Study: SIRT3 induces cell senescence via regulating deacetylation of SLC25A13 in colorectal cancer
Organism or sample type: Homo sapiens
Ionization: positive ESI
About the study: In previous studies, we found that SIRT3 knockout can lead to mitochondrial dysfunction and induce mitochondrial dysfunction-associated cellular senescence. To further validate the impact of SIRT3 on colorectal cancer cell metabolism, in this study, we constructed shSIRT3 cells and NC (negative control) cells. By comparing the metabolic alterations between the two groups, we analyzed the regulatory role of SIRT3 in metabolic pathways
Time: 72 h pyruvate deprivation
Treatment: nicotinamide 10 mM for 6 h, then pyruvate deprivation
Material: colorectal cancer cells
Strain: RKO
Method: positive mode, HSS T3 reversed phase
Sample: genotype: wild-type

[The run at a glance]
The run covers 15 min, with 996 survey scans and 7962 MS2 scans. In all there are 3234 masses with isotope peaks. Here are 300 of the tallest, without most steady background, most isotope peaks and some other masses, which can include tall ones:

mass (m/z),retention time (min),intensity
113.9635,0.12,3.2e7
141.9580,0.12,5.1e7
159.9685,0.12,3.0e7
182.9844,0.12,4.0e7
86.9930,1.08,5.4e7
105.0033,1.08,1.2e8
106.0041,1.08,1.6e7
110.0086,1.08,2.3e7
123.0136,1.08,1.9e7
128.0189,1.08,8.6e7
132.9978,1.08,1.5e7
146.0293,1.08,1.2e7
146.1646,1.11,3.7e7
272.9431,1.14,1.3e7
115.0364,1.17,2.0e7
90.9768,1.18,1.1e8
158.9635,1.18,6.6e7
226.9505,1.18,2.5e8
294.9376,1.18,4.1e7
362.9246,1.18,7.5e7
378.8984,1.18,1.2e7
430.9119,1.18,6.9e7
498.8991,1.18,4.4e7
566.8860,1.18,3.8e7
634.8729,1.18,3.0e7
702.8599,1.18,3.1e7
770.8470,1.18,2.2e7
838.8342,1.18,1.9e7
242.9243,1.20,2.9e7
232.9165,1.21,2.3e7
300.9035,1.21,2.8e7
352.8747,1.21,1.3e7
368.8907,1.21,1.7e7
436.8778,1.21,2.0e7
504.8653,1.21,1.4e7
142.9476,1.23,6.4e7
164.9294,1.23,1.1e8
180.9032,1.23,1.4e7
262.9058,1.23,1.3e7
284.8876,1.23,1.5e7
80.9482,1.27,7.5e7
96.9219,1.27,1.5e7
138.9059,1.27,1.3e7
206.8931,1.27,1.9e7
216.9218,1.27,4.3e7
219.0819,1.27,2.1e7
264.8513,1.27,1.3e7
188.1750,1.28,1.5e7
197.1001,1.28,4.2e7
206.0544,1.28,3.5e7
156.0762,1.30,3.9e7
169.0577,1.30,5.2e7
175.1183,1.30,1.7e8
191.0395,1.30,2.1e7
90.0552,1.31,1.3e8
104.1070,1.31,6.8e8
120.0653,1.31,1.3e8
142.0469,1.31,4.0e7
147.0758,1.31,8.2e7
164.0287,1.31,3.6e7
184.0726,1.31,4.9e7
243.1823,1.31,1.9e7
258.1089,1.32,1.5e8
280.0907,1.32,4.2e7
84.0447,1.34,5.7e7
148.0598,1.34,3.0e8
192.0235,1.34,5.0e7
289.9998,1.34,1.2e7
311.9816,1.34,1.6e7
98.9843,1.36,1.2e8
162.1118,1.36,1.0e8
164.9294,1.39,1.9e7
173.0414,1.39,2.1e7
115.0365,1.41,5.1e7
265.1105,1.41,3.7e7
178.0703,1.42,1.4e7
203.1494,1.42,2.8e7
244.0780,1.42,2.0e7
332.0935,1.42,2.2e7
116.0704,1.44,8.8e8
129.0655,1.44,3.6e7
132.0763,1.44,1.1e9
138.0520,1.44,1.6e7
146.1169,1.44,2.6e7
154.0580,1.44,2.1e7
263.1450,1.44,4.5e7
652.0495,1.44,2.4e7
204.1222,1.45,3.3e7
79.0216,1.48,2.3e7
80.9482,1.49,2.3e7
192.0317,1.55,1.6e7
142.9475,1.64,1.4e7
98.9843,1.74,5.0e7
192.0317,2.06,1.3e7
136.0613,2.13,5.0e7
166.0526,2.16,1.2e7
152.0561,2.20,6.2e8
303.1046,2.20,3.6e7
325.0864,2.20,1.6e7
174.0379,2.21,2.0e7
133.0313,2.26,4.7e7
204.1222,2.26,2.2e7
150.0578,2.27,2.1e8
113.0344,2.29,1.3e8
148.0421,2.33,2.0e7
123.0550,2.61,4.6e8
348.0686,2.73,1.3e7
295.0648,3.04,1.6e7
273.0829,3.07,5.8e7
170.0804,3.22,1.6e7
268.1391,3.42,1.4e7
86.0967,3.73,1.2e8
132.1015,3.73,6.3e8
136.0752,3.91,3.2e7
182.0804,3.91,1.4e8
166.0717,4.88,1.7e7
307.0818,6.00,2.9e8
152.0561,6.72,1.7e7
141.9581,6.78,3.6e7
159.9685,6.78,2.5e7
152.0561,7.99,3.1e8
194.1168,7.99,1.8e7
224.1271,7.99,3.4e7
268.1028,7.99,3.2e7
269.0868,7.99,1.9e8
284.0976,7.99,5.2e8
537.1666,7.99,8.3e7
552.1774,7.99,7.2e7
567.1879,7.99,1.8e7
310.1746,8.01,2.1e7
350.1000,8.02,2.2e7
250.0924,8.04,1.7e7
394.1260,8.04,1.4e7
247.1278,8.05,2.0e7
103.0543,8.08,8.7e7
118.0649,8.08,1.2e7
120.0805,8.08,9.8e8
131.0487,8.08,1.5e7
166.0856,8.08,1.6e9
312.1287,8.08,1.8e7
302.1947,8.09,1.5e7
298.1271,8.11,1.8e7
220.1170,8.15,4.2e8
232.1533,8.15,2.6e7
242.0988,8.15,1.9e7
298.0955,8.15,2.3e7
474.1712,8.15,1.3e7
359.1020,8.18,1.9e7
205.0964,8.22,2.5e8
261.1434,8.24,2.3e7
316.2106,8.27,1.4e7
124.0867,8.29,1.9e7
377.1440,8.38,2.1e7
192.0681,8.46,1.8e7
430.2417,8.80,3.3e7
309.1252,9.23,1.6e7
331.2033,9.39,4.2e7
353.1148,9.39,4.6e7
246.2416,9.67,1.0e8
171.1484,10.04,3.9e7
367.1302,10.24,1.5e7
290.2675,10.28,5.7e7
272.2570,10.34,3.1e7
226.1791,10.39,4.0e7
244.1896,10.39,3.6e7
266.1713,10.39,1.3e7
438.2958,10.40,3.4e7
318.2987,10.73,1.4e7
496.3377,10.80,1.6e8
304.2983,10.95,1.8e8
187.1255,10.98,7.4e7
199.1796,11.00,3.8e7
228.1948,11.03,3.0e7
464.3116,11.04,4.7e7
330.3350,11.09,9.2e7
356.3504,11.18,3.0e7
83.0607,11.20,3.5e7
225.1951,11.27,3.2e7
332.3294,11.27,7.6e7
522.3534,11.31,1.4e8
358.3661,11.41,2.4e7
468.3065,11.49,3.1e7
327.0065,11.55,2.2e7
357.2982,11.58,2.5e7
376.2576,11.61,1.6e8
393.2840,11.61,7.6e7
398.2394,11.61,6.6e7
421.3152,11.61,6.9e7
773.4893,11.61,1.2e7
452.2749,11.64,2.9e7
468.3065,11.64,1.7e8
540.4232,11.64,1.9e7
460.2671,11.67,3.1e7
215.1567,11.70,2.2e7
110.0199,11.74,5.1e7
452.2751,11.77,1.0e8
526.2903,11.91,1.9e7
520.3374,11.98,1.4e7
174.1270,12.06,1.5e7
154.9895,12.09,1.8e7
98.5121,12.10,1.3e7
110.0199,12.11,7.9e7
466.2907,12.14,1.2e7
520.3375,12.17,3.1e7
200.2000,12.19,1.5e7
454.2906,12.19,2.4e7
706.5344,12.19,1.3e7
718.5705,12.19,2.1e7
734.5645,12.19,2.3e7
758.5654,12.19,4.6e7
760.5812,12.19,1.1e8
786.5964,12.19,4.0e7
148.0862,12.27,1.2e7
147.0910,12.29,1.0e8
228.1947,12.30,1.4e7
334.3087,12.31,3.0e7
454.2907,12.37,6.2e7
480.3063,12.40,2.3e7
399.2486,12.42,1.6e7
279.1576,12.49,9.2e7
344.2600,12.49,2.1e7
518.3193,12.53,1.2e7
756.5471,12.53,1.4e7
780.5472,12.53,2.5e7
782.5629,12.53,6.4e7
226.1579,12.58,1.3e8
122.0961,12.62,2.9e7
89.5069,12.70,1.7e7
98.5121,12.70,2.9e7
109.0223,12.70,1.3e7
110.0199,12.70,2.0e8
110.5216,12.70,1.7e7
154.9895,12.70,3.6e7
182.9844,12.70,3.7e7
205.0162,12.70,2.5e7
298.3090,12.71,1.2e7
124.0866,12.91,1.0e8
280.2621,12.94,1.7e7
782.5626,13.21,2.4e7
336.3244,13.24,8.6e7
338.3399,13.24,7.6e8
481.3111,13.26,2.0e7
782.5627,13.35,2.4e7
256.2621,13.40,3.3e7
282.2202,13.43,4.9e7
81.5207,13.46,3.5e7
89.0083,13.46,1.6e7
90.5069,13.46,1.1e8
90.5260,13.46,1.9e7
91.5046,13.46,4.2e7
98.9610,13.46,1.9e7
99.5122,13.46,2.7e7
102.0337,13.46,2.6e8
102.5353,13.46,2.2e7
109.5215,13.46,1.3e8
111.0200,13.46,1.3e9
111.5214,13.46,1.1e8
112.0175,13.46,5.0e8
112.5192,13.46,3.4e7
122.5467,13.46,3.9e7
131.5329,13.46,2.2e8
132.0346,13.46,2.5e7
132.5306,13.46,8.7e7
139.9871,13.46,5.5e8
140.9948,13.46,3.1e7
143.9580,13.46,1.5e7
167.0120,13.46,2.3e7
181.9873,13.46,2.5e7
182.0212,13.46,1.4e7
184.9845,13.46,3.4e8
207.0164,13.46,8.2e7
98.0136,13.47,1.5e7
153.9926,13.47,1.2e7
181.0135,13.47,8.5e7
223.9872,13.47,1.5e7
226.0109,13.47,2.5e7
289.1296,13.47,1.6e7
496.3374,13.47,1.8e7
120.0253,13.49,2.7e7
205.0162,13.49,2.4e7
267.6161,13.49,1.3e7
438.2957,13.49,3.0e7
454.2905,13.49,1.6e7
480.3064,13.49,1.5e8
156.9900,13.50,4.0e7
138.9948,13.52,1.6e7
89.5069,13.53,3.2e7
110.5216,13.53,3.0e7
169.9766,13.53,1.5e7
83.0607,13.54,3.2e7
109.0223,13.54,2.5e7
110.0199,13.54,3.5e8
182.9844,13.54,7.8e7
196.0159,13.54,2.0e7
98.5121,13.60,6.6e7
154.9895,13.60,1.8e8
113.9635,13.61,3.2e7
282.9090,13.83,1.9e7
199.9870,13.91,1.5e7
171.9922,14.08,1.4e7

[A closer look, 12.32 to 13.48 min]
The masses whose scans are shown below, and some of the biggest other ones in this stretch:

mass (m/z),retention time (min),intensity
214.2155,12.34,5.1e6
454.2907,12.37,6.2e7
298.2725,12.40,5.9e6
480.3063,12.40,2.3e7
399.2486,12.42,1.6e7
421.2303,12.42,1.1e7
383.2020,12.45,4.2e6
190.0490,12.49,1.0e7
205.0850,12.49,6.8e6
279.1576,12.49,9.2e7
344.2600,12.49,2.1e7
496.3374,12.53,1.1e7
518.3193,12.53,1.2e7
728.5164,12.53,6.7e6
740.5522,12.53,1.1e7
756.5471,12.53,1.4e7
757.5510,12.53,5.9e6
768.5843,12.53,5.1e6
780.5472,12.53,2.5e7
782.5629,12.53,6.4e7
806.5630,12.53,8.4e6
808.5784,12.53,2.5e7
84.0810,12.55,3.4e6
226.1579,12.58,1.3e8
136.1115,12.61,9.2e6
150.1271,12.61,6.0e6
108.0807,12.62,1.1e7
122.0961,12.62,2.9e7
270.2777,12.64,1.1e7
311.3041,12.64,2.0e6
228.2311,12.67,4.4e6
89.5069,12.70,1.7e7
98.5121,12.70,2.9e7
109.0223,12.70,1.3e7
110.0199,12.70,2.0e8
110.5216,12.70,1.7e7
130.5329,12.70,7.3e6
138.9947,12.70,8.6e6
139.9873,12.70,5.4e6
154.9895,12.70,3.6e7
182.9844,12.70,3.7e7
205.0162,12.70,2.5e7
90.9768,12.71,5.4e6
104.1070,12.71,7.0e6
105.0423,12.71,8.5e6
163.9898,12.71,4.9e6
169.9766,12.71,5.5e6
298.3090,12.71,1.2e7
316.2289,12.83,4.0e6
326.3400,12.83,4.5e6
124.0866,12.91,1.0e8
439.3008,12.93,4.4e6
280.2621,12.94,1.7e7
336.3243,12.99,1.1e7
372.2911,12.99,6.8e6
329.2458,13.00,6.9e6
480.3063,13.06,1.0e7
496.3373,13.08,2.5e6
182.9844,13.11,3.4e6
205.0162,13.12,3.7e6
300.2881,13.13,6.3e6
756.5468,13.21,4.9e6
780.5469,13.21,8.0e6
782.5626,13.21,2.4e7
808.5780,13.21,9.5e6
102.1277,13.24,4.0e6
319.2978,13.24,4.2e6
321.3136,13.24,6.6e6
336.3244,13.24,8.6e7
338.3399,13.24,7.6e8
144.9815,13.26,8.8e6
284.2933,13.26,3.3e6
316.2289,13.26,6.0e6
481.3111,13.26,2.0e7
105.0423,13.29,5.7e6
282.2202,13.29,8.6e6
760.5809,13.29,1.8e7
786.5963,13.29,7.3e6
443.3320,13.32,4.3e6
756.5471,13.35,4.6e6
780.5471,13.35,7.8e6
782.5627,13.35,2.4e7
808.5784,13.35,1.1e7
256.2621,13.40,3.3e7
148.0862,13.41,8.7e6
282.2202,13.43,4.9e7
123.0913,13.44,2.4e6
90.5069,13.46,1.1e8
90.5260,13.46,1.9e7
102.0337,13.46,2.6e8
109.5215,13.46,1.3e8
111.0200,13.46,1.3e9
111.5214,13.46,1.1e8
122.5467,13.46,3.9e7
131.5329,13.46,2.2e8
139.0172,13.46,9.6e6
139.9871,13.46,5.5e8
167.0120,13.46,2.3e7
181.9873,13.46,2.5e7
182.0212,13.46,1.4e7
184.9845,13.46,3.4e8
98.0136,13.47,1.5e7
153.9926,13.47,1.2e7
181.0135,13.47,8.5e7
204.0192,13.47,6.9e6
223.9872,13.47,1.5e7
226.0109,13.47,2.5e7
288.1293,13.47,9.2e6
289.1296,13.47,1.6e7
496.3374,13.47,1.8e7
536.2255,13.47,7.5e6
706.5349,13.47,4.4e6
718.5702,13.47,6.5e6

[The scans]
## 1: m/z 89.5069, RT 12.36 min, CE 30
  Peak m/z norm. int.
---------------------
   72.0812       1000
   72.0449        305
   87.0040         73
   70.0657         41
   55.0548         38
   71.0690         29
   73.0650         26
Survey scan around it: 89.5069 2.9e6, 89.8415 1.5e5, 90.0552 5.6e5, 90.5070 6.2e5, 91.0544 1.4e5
Unknown.

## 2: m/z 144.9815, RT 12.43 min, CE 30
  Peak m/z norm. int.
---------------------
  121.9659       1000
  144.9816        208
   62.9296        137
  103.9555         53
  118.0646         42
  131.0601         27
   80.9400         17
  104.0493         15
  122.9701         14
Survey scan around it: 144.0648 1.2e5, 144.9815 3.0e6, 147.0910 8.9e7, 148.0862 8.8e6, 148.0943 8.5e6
Reads as inorganic or metal-containing ion. Estimated probability 0.80.

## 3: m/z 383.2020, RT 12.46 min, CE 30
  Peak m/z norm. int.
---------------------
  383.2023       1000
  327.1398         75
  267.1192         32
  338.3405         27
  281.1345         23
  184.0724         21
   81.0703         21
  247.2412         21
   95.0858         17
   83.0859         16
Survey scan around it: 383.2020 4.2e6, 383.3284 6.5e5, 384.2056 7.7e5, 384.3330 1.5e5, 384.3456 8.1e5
The ion is C18H32NaO7+. Estimated probability 0.98. Class: Carboxylic acids and derivatives. A better scan would help confirm this.
Peak formulas, by exact mass:
- 383.2023 = C18H32NaO7+ (precursor)
- 267.1192 = C12H20NaO5+
- 95.0858 = C7H11+
- 83.0859 = C6H11+
- 81.0703 = C6H9+

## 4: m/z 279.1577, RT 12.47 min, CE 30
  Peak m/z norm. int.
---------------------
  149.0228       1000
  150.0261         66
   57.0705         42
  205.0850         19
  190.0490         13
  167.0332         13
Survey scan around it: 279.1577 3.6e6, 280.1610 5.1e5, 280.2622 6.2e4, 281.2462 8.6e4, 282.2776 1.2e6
[M+H]+ of C16H22O4; a weak lead is Dibutyl phthalate, CCCCOC(=O)c1ccccc1C(=O)OCCCC or something close to it. Estimated probability 0.55.
Peak formulas, by exact mass:
- 149.0228 = C8H5O3+
- 57.0705 = C4H9+

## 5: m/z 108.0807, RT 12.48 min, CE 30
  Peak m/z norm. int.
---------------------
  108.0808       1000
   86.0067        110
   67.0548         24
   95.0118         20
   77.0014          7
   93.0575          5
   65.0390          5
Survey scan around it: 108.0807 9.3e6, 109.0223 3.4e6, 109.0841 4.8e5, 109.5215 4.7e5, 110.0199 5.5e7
The ion is C7H10N+. A better scan would help confirm this.

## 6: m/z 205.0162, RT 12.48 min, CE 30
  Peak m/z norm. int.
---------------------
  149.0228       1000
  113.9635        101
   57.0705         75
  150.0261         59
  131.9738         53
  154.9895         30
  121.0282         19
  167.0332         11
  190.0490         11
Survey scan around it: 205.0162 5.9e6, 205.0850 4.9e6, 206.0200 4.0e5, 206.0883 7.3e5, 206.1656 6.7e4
Reads as inorganic or metal-containing ion. A better scan would help confirm this. Estimated probability 0.78.

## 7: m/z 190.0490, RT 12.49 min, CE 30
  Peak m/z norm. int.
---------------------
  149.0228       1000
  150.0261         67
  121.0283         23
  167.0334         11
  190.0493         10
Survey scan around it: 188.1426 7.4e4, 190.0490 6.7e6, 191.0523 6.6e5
Ion formula probably C10H8NO3+. Estimated probability 0.57.
Peak formulas, by exact mass:
- 190.0493 = C10H8NO3+ (precursor)
- 149.0228 = C8H5O3+ (loss of C2H3N)

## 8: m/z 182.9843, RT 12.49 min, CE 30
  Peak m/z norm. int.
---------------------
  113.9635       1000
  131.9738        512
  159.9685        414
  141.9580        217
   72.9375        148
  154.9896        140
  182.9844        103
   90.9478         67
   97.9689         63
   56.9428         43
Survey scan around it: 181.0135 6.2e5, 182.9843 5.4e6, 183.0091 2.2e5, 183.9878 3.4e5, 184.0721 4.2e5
Reads as inorganic or metal-containing ion. Estimated probability 0.80.

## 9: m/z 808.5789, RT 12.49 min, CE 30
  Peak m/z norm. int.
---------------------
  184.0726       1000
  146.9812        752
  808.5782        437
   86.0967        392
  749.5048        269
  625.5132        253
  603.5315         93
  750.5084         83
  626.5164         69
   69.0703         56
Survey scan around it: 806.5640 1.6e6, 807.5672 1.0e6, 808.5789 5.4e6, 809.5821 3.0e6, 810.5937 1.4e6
Ion formula probably C44H84NNaO8P+. Estimated probability 0.77. Class: Glycerophospholipids.
Peak formulas, by exact mass:
- 808.5782 = C44H84NNaO8P+ (precursor)
- 603.5315 = C37H72NaO4+
- 146.9812 = C2H5NaO4P+
- 86.0967 = C5H12N+
- 69.0703 = C5H9+

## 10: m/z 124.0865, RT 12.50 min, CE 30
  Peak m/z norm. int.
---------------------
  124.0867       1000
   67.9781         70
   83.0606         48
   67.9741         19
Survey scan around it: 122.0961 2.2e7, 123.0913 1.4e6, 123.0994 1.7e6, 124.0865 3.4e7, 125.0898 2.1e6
Ion formula probably C6H10N3+.

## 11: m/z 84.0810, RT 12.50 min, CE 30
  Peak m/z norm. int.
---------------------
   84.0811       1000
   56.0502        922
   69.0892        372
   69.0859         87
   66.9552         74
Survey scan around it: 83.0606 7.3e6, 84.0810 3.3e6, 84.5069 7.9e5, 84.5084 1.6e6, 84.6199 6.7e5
Ion formula probably C5H10N+. Estimated probability 0.72. The spectrum may be mixed.
Peak formulas, by exact mass:
- 84.0811 = C5H10N+ (precursor)
- 56.0502 = C3H6N+ (loss of C2H4)

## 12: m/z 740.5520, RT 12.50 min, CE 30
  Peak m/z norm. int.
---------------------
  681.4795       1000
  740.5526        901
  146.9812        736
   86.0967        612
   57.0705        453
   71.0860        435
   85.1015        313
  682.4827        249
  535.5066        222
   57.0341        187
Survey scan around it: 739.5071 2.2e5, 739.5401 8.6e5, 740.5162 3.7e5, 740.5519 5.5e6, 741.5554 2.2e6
The ion is C40H80NNaO7P+. Estimated probability 0.91.
Peak formulas, by exact mass:
- 740.5526 = C40H80NNaO7P+ (precursor)
- 146.9812 = C2H5NaO4P+
- 86.0967 = C5H12N+
- 85.1015 = C6H13+
- 71.0860 = C5H11+
- 57.0705 = C4H9+
- 57.0341 = C3H5O+

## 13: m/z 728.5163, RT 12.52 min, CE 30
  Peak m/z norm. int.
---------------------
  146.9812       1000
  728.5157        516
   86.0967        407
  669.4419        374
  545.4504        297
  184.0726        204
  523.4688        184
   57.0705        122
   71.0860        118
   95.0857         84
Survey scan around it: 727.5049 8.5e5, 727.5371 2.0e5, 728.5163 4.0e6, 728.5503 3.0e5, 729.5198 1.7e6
Ion C38H76NNaO8P+, likely [M+Na]+ of C38H76NO8P; structure open. Estimated probability 0.91. Class: Glycerophospholipids.
Peak formulas, by exact mass:
- 728.5157 = C38H76NNaO8P+ (precursor)
- 523.4688 = C31H64NaO4+
- 146.9812 = C2H5NaO4P+
- 95.0857 = C7H11+
- 86.0967 = C5H12N+
- 71.0860 = C5H11+
- 57.0705 = C4H9+

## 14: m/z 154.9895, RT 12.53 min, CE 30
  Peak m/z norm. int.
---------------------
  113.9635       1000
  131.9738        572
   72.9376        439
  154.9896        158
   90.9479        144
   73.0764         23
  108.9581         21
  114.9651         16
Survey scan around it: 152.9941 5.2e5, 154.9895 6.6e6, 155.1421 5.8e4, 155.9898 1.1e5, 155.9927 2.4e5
Reads as inorganic or metal-containing ion. Estimated probability 0.80.

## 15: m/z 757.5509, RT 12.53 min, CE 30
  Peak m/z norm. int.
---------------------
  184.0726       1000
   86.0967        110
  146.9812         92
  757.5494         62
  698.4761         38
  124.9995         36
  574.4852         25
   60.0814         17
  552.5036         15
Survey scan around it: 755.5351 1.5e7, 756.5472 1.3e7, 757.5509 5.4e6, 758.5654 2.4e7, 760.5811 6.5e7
A weak lead: PC 34:3, C42H78NO8P, [M+H]+. What was isolated is the M+1 isotope of that ion. Estimated probability 0.59.

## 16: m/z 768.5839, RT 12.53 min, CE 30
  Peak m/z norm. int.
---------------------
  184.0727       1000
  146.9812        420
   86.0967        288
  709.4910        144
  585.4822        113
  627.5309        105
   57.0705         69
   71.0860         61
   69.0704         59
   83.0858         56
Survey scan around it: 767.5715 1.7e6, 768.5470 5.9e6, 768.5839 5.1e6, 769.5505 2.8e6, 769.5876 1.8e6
Ion formula probably C44H83NO7P+. Estimated probability 0.85. The spectrum may be mixed.
Peak formulas, by exact mass:
- 184.0727 = C5H15NO4P+
- 86.0967 = C5H12N+
- 83.0858 = C6H11+
- 71.0860 = C5H11+
- 69.0704 = C5H9+
- 57.0705 = C4H9+

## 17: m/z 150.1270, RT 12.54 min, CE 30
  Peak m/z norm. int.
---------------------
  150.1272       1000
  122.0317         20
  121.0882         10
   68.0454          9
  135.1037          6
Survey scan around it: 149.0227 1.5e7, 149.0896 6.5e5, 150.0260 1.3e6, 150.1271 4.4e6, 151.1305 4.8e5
The ion is C10H16N+.

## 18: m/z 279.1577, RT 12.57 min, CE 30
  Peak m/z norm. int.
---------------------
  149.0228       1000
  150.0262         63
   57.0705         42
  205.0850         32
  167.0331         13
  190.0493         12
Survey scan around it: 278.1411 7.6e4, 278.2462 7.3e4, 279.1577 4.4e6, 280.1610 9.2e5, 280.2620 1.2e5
[M+H]+ of C16H22O4; a weak lead is Dibutyl phthalate, CCCCOC(=O)c1ccccc1C(=O)OCCCC or something close to it. Estimated probability 0.55.
Peak formulas, by exact mass:
- 149.0228 = C8H5O3+
- 57.0705 = C4H9+

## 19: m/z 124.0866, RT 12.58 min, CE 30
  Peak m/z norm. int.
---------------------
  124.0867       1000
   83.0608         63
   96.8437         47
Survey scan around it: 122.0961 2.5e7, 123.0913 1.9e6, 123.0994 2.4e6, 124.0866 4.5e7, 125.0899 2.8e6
The ion is C6H10N3+. A better scan would help confirm this. Estimated probability 0.95.
Peak formulas, by exact mass:
- 124.0867 = C6H10N3+ (precursor)
- 83.0608 = C4H7N2+ (loss of C2H3N)

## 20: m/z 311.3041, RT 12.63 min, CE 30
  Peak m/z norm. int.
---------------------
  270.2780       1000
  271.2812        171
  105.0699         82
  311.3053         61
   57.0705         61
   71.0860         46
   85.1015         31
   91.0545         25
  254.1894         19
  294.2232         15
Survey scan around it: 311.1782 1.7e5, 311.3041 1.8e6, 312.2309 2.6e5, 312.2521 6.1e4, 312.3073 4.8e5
The ion is C19H39N2O+. Another ion of the same compound would help confirm this.

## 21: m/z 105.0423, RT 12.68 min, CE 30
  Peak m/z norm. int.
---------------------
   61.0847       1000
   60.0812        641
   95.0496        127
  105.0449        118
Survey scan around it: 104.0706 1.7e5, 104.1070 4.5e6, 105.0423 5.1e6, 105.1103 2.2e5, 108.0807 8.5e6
Ion formula probably C4H6N2Na+. Another ion of the same compound would help confirm this.

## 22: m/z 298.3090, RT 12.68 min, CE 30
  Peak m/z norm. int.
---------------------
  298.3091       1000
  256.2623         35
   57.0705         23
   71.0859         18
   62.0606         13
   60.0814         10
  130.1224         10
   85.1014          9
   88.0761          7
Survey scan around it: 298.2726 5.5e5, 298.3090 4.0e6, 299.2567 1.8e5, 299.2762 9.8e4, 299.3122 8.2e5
The ion is C19H40NO+. Estimated probability 1.00.
Peak formulas, by exact mass:
- 298.3091 = C19H40NO+ (precursor)
- 130.1224 = C7H16NO+
- 88.0761 = C4H10NO+
- 85.1014 = C6H13+
- 71.0859 = C5H11+
- 62.0606 = C2H8NO+
- 60.0814 = C3H10N+
- 57.0705 = C4H9+

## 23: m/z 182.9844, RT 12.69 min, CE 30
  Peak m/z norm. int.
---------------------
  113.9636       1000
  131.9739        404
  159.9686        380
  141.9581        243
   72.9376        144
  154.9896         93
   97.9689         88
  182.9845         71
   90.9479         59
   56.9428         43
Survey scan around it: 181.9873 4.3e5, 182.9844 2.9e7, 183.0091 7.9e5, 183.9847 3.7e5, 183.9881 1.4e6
Reads as inorganic or metal-containing ion. Estimated probability 0.80.

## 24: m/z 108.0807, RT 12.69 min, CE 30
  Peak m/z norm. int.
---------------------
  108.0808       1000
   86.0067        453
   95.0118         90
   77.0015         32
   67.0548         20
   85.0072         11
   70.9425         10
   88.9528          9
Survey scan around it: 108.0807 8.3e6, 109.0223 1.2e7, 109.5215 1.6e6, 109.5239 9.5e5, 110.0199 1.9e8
The ion is C7H10N+. A better scan would help confirm this.

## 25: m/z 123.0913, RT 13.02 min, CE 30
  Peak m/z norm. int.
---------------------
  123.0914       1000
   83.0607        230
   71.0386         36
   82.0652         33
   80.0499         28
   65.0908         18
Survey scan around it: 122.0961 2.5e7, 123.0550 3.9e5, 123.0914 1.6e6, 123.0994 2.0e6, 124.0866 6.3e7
Formula candidates: C7H11N2+, score 0.41. Low-mass fragments fit 83.0607 C4H7N2+, 82.0652 C5H8N+, 80.0499 C5H6N+. The spectrum may be mixed.

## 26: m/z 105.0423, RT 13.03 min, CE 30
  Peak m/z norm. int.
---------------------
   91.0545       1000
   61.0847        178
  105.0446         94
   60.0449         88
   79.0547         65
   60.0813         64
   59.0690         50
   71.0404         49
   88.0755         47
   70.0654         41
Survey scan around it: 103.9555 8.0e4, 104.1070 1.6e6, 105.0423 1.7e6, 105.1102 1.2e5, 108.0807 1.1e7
Low-mass fragments fit 60.0449 C2H6NO+.

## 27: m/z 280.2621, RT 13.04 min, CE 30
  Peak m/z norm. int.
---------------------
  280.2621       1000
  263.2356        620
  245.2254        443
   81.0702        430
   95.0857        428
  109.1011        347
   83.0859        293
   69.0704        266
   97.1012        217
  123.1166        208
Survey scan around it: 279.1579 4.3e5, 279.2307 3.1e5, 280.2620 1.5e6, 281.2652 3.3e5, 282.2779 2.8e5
The ion is C18H34NO+. Estimated probability 1.00.
Peak formulas, by exact mass:
- 280.2621 = C18H34NO+ (precursor)
- 245.2254 = C18H29+ (loss of H2O + NH3)
- 123.1166 = C9H15+
- 109.1011 = C8H13+
- 97.1012 = C7H13+
- 95.0857 = C7H11+
- 83.0859 = C6H11+
- 81.0702 = C6H9+
- 69.0704 = C5H9+

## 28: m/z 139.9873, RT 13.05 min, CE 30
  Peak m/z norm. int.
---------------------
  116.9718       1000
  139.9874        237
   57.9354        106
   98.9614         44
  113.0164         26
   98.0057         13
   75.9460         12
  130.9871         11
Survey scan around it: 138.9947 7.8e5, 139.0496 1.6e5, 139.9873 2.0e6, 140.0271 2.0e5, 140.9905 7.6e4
Reads as inorganic or metal-containing ion. Estimated probability 0.80.

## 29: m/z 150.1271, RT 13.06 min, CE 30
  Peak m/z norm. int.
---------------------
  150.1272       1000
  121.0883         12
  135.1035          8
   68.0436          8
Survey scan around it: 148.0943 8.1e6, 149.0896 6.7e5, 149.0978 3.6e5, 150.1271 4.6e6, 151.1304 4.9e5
The ion is C10H16N+. Estimated probability 0.99.
Peak formulas, by exact mass:
- 150.1272 = C10H16N+ (precursor)
- 135.1035 = C9H13N+•
- 121.0883 = C8H11N+•

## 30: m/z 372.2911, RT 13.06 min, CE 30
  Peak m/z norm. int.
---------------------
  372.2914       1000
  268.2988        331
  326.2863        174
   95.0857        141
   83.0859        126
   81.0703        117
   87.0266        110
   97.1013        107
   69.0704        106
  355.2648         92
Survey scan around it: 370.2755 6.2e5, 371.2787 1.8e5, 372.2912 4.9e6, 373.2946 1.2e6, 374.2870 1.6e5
Ion C21H42NO2S+, likely [M+H]+ of C21H41NO2S; structure open. Estimated probability 0.92.
Ranked candidates for C21H41NO2S [M+H]+:
- CCCCCCCCCCCCCCCCCC1NC(C(=O)O)CS1 (in silico) (20%)
- other (80%)
Peak formulas, by exact mass:
- 372.2914 = C21H42NO2S+ (precursor)
- 326.2863 = C20H40NS+ (loss of CH2O2)
- 268.2988 = C18H38N+
- 97.1013 = C7H13+
- 95.0857 = C7H11+
- 87.0266 = C4H7S+
- 83.0859 = C6H11+
- 81.0703 = C6H9+
- 69.0704 = C5H9+

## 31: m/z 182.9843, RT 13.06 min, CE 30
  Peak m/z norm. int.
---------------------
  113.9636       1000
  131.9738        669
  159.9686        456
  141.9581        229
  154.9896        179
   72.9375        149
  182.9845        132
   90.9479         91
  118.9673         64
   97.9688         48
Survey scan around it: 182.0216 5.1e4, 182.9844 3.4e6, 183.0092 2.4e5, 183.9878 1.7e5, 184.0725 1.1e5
Reads as inorganic or metal-containing ion. Estimated probability 0.80.

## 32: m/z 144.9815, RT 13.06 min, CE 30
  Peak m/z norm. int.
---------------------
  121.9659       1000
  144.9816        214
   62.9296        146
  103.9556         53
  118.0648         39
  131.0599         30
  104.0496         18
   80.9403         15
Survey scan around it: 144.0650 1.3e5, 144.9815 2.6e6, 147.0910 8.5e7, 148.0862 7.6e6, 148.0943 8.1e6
Reads as inorganic or metal-containing ion. Estimated probability 0.80.

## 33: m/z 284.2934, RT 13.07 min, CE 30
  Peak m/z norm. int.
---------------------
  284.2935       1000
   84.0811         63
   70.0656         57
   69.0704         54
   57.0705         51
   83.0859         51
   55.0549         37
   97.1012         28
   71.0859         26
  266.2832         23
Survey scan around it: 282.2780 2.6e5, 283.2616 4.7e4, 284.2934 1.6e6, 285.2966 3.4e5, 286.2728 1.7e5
Ion C18H38NO+, likely [M+H]+ of C18H37NO; structure open. Estimated probability 0.90.
Ranked candidates for C18H37NO [M+H]+:
- N-octadecylidenehydroxylamine, CCCCCCCCCCCCCCCCCC=NO (18%)
- other (82%)
Peak formulas, by exact mass:
- 284.2935 = C18H38NO+ (precursor)
- 266.2832 = C18H36N+ (loss of H2O)
- 97.1012 = C7H13+
- 84.0811 = C5H10N+
- 83.0859 = C6H11+
- 71.0859 = C5H11+
- 70.0656 = C4H8N+
- 69.0704 = C5H9+
- 57.0705 = C4H9+
- 55.0549 = C4H7+

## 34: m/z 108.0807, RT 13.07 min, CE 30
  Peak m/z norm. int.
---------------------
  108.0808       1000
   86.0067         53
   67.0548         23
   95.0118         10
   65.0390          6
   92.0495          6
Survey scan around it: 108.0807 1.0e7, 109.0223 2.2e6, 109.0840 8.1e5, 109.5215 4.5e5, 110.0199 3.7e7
The ion is C7H10N+.

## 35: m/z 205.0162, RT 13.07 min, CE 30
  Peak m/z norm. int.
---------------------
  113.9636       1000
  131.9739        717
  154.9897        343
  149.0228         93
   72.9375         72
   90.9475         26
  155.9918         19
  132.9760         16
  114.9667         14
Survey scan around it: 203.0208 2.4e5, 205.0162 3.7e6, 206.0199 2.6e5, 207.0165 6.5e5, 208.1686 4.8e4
Reads as inorganic or metal-containing ion. Estimated probability 0.80.

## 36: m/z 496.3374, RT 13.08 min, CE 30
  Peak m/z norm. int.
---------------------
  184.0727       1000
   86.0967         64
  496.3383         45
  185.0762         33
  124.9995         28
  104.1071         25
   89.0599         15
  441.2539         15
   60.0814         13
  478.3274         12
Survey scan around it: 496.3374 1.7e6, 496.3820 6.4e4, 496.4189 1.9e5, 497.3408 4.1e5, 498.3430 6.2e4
LPC 16:0, C24H50NO7P, [M+H]+; lysophosphatidylcholine by its class-specific fragments.
Peak formulas, by exact mass:
- 496.3383 = C24H51NO7P+ (precursor)
- 184.0727 = C5H15NO4P+
- 86.0967 = C5H12N+

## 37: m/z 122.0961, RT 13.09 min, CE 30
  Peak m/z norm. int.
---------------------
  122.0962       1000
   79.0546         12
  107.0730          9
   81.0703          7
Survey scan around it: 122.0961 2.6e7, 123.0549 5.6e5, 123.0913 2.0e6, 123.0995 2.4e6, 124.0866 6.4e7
The ion is C8H12N+. Estimated probability 1.00.
Peak formulas, by exact mass:
- 122.0962 = C8H12N+ (precursor)
- 107.0730 = C7H9N+•
- 81.0703 = C6H9+ (loss of C2H3N)
- 79.0546 = C6H7+ (loss of C2H5N)

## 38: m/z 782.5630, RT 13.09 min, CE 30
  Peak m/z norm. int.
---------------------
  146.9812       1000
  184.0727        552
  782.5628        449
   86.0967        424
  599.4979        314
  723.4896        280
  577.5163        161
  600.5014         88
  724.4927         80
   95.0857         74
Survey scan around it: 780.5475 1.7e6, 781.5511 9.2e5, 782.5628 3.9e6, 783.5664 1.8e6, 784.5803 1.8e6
Lipid PC 34:1 (C42H82NO8P, [M+Na]+); chains and positions are not fixed. Estimated probability 0.92.
Peak formulas, by exact mass:
- 782.5628 = C42H82NNaO8P+ (precursor)
- 577.5163 = C35H70NaO4+
- 146.9812 = C2H5NaO4P+
- 95.0857 = C7H11+
- 86.0967 = C5H12N+

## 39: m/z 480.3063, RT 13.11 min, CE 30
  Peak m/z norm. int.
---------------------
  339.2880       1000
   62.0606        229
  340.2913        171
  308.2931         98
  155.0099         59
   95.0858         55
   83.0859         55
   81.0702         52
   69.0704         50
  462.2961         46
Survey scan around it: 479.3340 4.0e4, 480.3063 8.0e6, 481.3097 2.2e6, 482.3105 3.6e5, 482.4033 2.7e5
Level 3: LPE 18:1 | C23H46NO7P | [M+H]+.
Peak formulas, by exact mass:
- 462.2961 = C23H45NO6P+ (loss of H2O)
- 339.2880 = C21H39O3+
- 155.0099 = C3H8O5P+
- 95.0858 = C7H11+
- 83.0859 = C6H11+
- 81.0702 = C6H9+
- 69.0704 = C5H9+
- 62.0606 = C2H8NO+

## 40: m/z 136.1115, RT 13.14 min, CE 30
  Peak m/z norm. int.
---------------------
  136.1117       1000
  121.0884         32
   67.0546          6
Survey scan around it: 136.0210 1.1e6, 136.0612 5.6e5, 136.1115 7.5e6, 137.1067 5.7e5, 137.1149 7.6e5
The ion is C9H14N+. Estimated probability 1.00.
Peak formulas, by exact mass:
- 136.1117 = C9H14N+ (precursor)
- 121.0884 = C8H11N+•
- 67.0546 = C5H7+ (loss of C4H7N)

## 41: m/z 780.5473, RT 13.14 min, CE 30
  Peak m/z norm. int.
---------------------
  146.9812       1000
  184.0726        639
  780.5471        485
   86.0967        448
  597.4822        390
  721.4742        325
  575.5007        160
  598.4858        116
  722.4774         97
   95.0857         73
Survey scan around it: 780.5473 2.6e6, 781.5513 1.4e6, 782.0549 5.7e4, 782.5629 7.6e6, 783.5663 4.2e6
Ion C42H80NNaO8P+, likely [M+Na]+ of C42H80NO8P; structure open. Estimated probability 0.96.
Peak formulas, by exact mass:
- 780.5471 = C42H80NNaO8P+ (precursor)
- 575.5007 = C35H68NaO4+
- 146.9812 = C2H5NaO4P+
- 95.0857 = C7H11+
- 86.0967 = C5H12N+

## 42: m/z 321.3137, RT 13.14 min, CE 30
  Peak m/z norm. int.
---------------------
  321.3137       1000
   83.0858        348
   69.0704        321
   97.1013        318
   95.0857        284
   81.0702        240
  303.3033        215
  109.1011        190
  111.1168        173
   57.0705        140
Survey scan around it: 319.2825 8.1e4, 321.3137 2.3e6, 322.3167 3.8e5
The ion is C22H41O+. May be an in-source fragment. Estimated probability 1.00.
Peak formulas, by exact mass:
- 321.3137 = C22H41O+ (precursor)
- 111.1168 = C8H15+
- 109.1011 = C8H13+
- 97.1013 = C7H13+
- 95.0857 = C7H11+
- 83.0858 = C6H11+
- 81.0702 = C6H9+
- 69.0704 = C5H9+
- 57.0705 = C4H9+

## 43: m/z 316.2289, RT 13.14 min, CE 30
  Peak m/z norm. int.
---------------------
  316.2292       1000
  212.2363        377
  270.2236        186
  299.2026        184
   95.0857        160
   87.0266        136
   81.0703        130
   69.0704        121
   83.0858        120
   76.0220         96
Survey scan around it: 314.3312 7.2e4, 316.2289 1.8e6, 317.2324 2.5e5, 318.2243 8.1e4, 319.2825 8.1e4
Ion C17H34NO2S+, likely [M+H]+ of C17H33NO2S; structure open. Estimated probability 0.97.
Ranked candidates for C17H33NO2S [M+H]+:
- 2-tridecyl-1,3-thiazolidine-4-carboxylic acid, CCCCCCCCCCCCCC1NC(C(=O)O)CS1 (42%)
- other (58%)
Peak formulas, by exact mass:
- 316.2292 = C17H34NO2S+ (precursor)
- 212.2363 = C14H30N+
- 95.0857 = C7H11+
- 87.0266 = C4H7S+
- 83.0858 = C6H11+
- 81.0703 = C6H9+
- 76.0220 = C2H6NS+
- 69.0704 = C5H9+

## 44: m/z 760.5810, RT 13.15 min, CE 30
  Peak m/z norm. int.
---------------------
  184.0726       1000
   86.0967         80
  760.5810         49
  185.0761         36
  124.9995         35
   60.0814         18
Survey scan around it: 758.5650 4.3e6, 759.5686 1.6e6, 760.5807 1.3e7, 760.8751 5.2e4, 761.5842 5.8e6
PC 34:1, C42H82NO8P, [M+H]+; phosphatidylcholine by its class-specific fragments.
Peak formulas, by exact mass:
- 760.5810 = C42H83NO8P+ (precursor)
- 184.0726 = C5H15NO4P+
- 86.0967 = C5H12N+

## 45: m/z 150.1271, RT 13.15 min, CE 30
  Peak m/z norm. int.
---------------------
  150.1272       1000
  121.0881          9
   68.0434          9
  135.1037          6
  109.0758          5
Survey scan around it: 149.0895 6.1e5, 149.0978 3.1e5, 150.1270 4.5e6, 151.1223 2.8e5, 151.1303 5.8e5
The ion is C10H16N+. Estimated probability 0.99.
Peak formulas, by exact mass:
- 150.1272 = C10H16N+ (precursor)
- 135.1037 = C9H13N+•
- 121.0881 = C8H11N+•

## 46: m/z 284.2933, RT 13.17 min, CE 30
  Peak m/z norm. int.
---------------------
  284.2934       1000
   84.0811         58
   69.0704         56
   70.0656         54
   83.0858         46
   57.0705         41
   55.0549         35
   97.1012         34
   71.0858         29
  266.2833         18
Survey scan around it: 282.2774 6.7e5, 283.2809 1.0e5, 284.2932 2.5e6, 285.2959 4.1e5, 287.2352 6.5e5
Ion C18H38NO+, likely [M+H]+ of C18H37NO; structure open. Estimated probability 0.90.
Ranked candidates for C18H37NO [M+H]+:
- N-octadecylidenehydroxylamine, CCCCCCCCCCCCCCCCCC=NO (18%)
- other (82%)
Peak formulas, by exact mass:
- 284.2934 = C18H38NO+ (precursor)
- 266.2833 = C18H36N+ (loss of H2O)
- 97.1012 = C7H13+
- 84.0811 = C5H10N+
- 83.0858 = C6H11+
- 71.0858 = C5H11+
- 70.0656 = C4H8N+
- 69.0704 = C5H9+
- 57.0705 = C4H9+
- 55.0549 = C4H7+

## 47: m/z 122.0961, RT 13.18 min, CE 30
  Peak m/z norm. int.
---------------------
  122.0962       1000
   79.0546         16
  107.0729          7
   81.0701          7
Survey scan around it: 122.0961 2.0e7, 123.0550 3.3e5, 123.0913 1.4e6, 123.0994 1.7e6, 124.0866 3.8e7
The ion is C8H12N+. Estimated probability 1.00.
Peak formulas, by exact mass:
- 122.0962 = C8H12N+ (precursor)
- 107.0729 = C7H9N+•
- 81.0701 = C6H9+ (loss of C2H3N)
- 79.0546 = C6H7+ (loss of C2H5N)

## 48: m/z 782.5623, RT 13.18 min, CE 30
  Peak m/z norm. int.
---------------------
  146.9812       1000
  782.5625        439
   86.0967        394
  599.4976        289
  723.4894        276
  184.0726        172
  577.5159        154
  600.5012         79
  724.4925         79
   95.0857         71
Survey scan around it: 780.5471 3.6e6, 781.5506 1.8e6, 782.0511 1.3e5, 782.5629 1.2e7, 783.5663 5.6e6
Lipid PC 34:1 (C42H82NO8P, [M+Na]+); chains and positions are not fixed. Estimated probability 0.93.
Peak formulas, by exact mass:
- 782.5625 = C42H82NNaO8P+ (precursor)
- 577.5159 = C35H70NaO4+
- 146.9812 = C2H5NaO4P+
- 95.0857 = C7H11+
- 86.0967 = C5H12N+

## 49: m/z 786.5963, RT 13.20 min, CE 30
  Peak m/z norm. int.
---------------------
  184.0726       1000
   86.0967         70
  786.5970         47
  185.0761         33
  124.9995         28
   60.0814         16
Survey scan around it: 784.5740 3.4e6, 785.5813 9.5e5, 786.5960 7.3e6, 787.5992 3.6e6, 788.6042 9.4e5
PC 36:2, C44H84NO8P, [M+H]+; phosphatidylcholine by its class-specific fragments.
Peak formulas, by exact mass:
- 786.5970 = C44H85NO8P+ (precursor)
- 184.0726 = C5H15NO4P+
- 86.0967 = C5H12N+

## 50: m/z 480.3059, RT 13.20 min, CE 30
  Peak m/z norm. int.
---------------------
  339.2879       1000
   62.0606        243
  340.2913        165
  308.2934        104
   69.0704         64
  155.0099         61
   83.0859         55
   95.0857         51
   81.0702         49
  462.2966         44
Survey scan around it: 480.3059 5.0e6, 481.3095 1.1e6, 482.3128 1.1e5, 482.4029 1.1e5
Fragments are those of a lysophosphatidylethanolamine. Mass fits LPE 18:1, C23H46NO7P, as [M+H]+. Double-bond position and branching are not determined.
Peak formulas, by exact mass:
- 462.2966 = C23H45NO6P+ (loss of H2O)
- 155.0099 = C3H8O5P+
- 95.0857 = C7H11+
- 83.0859 = C6H11+
- 81.0702 = C6H9+
- 69.0704 = C5H9+
- 62.0606 = C2H8NO+

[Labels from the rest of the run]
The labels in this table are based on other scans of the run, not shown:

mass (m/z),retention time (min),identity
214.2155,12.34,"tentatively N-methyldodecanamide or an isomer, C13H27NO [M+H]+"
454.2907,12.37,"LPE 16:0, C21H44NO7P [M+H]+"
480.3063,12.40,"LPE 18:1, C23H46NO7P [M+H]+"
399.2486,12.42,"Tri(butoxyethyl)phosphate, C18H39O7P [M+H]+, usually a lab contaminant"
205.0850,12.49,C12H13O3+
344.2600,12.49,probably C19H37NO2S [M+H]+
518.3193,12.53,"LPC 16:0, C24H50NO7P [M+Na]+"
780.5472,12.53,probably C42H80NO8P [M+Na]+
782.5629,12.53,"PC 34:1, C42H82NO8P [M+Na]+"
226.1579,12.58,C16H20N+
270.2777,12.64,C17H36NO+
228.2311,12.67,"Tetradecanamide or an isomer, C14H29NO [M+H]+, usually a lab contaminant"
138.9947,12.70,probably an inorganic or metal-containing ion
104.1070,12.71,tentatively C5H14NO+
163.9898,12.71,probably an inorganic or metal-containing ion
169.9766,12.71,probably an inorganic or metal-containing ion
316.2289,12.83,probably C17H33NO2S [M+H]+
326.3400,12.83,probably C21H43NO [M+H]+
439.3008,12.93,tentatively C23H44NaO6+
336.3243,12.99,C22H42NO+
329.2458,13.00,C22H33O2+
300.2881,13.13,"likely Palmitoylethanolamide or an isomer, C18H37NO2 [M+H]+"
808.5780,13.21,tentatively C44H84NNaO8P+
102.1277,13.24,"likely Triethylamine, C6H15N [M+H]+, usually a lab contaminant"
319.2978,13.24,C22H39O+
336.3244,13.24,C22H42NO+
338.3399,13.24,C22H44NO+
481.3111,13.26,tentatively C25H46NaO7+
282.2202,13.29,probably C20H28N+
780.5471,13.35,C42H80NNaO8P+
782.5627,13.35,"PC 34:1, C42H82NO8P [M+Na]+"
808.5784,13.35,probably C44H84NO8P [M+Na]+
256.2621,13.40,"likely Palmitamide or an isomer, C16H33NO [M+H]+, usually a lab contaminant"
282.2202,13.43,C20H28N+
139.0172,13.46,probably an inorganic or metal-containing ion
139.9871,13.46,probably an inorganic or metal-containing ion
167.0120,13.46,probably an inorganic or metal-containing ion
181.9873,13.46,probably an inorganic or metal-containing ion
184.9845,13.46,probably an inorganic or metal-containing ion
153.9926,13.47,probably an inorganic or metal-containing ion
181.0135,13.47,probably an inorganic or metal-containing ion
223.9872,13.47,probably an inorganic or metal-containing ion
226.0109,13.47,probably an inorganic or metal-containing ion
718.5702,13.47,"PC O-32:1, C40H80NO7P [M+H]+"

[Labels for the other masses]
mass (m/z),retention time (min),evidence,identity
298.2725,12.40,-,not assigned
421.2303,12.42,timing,"probably [M+Na]+ of the molecule that gives 399.2486 (Tri(butoxyethyl)phosphate), usually a lab contaminant"
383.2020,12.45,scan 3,probably C18H32NaO7+
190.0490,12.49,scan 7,tentatively C10H8NO3+
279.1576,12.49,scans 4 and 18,"tentatively Dibutyl phthalate or an isomer, C16H22O4 [M+H]+, usually a lab contaminant"
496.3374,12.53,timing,probably [M+H]+ of the molecule that gives 518.3193 (LPC 16:0)
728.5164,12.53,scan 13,probably C38H76NO8P [M+Na]+
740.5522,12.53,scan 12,C40H80NNaO7P+
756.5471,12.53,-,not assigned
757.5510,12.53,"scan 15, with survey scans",probably an isotope peak of 756.5471
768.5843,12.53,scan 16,tentatively C44H83NO7P+ (the spectrum may be mixed)
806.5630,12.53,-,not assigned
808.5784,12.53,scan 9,tentatively C44H84NNaO8P+
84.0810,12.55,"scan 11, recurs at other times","tentatively C5H10N+ (the spectrum may be mixed) (perhaps background, or a peak's tail)"
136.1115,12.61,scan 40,C9H14N+
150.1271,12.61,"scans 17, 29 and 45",probably C10H16N+
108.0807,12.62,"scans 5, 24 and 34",probably C7H10N+
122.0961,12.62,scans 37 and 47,C8H12N+
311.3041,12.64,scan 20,probably C19H39N2O+
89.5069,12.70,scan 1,not assigned
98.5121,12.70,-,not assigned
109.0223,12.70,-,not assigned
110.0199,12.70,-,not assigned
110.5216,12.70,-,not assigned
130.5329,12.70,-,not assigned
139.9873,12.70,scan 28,probably an inorganic or metal-containing ion
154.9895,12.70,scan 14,probably an inorganic or metal-containing ion
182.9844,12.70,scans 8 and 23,probably an inorganic or metal-containing ion
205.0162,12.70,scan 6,probably an inorganic or metal-containing ion
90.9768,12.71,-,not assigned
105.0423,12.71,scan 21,tentatively C4H6N2Na+
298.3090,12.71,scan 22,C19H40NO+
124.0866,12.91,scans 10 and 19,tentatively C6H10N3+
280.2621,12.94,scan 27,C18H34NO+
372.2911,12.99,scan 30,probably C21H41NO2S [M+H]+
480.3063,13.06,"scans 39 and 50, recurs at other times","LPE 18:1, C23H46NO7P [M+H]+ (perhaps background, or a peak's tail)"
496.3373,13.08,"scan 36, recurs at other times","LPC 16:0, C24H50NO7P [M+H]+ (perhaps background, or a peak's tail)"
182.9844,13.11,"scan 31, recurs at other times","probably an inorganic or metal-containing ion (perhaps background, or a peak's tail)"
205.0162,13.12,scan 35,probably an inorganic or metal-containing ion
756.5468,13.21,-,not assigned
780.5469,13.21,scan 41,probably C42H80NO8P [M+Na]+
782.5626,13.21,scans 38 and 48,"PC 34:1, C42H82NO8P [M+Na]+"
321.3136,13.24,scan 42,C22H41O+
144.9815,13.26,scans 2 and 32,probably an inorganic or metal-containing ion
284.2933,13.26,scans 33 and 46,probably C18H37NO [M+H]+
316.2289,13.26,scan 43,probably C17H33NO2S [M+H]+
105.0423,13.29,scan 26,not assigned
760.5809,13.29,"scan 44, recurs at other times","PC 34:1, C42H82NO8P [M+H]+ (perhaps background, or a peak's tail)"
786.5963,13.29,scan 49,"PC 36:2, C44H84NO8P [M+H]+"
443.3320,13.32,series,"likely an ethoxylated polymer, one of a series 44.026 Da apart in neutral mass"
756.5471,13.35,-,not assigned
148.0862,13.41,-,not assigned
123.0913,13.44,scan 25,not assigned
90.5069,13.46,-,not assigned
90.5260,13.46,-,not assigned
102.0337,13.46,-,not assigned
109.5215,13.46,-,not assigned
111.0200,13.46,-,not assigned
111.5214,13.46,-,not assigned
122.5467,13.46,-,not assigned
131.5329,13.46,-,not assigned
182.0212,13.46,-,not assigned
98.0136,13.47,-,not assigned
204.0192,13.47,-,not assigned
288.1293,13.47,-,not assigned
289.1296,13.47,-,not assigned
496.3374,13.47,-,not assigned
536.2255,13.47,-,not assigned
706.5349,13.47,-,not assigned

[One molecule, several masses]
- At 12.42 min, 2 masses probably come from one molecule, Tri(butoxyethyl)phosphate (C18H39O7P), usually a lab contaminant: 399.2486 [M+H]+ and 421.2303 [M+Na]+.
- At 12.53 min, 2 masses probably come from one molecule, LPC 16:0 (C24H50NO7P): 518.3193 [M+Na]+ and 496.3374 [M+H]+.